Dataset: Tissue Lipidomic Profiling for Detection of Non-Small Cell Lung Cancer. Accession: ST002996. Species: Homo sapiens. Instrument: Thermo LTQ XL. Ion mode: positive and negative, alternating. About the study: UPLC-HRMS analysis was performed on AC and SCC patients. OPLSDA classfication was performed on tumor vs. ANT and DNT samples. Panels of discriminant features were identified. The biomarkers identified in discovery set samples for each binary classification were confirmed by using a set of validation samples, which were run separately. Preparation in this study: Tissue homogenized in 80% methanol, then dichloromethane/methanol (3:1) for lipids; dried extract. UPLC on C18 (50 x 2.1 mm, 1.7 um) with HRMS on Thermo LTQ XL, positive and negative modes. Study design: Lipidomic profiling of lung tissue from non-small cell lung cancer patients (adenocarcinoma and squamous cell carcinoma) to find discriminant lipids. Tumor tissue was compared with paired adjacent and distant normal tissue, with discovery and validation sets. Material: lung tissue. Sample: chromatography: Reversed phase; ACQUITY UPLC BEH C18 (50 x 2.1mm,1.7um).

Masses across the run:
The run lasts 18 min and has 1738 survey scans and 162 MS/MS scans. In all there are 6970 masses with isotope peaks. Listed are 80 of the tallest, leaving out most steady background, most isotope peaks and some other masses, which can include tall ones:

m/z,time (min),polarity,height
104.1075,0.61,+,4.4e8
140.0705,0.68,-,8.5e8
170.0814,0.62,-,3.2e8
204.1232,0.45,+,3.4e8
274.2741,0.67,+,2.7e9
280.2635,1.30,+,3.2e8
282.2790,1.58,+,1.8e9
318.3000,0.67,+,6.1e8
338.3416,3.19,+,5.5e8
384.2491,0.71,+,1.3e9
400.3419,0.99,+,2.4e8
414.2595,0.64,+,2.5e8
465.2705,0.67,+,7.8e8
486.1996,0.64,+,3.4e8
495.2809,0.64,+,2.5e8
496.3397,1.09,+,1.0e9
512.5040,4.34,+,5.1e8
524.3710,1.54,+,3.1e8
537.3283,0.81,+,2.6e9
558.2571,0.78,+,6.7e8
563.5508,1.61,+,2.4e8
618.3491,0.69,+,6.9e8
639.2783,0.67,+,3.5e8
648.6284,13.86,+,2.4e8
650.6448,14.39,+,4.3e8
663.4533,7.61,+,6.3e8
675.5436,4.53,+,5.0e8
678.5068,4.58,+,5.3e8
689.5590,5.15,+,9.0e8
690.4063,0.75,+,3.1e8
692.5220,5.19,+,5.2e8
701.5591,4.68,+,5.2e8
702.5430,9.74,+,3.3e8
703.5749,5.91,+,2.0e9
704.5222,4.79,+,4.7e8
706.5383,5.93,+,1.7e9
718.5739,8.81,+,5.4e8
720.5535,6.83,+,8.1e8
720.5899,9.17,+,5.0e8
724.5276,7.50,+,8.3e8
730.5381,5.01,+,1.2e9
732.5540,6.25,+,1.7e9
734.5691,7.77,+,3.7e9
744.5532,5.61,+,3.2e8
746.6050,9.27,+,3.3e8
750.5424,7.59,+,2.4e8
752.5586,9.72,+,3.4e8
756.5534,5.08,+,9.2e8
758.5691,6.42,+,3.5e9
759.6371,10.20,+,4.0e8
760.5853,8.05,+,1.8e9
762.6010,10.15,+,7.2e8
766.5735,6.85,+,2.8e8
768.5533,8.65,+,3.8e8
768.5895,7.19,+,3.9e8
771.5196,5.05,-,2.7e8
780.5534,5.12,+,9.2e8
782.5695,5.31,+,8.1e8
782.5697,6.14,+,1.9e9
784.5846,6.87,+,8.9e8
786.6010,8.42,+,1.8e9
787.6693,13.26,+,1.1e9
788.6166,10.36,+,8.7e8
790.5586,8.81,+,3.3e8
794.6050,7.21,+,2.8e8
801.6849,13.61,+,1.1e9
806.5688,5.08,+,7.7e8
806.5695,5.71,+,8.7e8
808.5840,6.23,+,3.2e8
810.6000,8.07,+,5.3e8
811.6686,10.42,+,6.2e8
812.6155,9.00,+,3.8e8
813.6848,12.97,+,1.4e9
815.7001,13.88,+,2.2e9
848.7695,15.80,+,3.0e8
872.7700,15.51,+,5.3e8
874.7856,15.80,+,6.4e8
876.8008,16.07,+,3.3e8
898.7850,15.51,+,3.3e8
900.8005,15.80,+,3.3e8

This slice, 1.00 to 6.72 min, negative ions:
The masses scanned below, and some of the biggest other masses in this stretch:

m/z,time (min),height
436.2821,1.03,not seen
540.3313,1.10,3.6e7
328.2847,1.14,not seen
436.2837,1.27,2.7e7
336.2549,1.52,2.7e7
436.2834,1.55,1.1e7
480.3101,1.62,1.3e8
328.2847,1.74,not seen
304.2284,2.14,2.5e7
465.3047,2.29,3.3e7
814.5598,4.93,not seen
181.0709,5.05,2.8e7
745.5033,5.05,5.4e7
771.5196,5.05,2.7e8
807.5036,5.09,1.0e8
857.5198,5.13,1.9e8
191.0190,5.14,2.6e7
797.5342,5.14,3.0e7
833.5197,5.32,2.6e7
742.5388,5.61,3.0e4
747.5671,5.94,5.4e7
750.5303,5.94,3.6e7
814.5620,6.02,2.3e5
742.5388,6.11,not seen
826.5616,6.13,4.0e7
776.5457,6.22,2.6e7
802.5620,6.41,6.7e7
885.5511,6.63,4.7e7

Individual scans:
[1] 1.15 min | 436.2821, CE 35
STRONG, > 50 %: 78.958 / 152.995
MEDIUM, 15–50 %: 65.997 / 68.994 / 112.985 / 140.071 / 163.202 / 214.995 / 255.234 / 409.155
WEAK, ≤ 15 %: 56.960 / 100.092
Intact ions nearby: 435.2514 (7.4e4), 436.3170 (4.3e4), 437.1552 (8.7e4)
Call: Ion formula probably C21H43NO6P-.

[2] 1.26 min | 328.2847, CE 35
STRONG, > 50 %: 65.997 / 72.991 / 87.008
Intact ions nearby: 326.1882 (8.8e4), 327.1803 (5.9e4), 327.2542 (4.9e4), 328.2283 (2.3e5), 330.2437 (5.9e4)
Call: Ion formula probably C19H38NO3-.

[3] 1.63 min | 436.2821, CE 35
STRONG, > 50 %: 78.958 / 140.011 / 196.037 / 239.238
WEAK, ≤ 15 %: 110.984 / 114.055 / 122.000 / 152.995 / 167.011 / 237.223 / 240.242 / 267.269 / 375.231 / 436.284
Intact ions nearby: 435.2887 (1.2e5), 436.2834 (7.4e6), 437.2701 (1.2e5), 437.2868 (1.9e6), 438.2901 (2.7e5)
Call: The ion is C21H43NO6P-. Confidence 1.00. Class: Glycerophospholipids.
Peaks:
  122.000 = C2H5NO3P-
  140.011 = C2H7NO4P-
  152.995 = C3H6O5P-
  196.037 = C5H11NO5P-
  239.238 = C16H31O-
  375.231 = C19H36O5P- (C2H7NO lost)
  436.284 = C21H43NO6P- (precursor)

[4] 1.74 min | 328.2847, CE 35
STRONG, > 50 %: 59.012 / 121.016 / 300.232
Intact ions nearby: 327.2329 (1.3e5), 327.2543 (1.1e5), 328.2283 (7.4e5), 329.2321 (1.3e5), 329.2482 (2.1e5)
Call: Ion formula probably C19H38NO3-.

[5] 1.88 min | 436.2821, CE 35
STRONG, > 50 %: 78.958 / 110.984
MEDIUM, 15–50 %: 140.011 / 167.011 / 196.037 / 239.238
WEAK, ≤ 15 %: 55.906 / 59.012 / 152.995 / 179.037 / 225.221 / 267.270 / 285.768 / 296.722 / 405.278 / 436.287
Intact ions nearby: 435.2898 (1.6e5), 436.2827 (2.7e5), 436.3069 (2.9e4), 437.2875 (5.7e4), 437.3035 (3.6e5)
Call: The ion is C21H43NO6P-.

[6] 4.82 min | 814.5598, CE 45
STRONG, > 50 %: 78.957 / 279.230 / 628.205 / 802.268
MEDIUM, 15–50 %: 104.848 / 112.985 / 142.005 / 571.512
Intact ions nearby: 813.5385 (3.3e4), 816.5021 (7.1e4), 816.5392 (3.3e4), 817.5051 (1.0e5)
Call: Ion formula probably C44H81NO10P-. Some main peaks are unassigned, so the spectrum may be mixed.

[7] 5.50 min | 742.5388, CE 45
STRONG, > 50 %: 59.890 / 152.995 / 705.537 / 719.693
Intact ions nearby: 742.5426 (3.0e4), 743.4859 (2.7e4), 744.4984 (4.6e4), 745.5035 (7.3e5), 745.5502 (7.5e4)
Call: Ion formula probably C41H77NO8P-.

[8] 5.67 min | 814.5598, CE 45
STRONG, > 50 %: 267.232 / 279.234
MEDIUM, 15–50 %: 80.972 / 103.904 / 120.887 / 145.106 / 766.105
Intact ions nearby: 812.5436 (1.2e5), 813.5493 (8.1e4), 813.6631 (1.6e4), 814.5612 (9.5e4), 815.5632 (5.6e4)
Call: Ion formula probably C44H81NO10P-. Some main peaks are unassigned, so the spectrum may be mixed.

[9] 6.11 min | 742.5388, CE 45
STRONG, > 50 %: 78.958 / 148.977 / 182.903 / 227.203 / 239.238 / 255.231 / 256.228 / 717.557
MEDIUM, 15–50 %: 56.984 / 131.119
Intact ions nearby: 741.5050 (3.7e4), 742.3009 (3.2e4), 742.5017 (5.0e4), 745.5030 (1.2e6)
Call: Ion formula probably C41H77NO8P-.

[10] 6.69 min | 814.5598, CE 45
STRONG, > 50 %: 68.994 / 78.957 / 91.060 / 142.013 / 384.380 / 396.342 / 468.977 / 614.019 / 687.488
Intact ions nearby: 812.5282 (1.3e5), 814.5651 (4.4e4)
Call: Ion formula probably C44H81NO10P-.

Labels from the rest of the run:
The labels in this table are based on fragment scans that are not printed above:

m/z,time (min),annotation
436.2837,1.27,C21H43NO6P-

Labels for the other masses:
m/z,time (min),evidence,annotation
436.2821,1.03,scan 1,"tentatively C21H43NO6P- (not in the survey scan, so doubtful)"
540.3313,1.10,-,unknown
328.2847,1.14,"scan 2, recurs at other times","tentatively C19H38NO3- (not in the survey scan, so doubtful) (perhaps background, or a peak's tail)"
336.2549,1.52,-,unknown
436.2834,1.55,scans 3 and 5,C21H43NO6P-
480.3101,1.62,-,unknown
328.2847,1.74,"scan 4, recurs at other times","tentatively C19H38NO3- (not in the survey scan, so doubtful) (perhaps background, or a peak's tail)"
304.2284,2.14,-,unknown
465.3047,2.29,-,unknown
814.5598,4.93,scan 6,"tentatively C44H81NO10P- (the spectrum may be mixed) (not in the survey scan, so doubtful)"
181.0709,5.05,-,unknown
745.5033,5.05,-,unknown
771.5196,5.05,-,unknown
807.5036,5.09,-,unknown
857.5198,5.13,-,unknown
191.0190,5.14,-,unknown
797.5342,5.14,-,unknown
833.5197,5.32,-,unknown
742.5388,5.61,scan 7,tentatively C41H77NO8P-
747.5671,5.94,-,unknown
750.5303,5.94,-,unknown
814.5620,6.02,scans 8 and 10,tentatively C44H81NO10P- (the spectrum may be mixed)
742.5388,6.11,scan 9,"tentatively C41H77NO8P- (not in the survey scan, so doubtful)"
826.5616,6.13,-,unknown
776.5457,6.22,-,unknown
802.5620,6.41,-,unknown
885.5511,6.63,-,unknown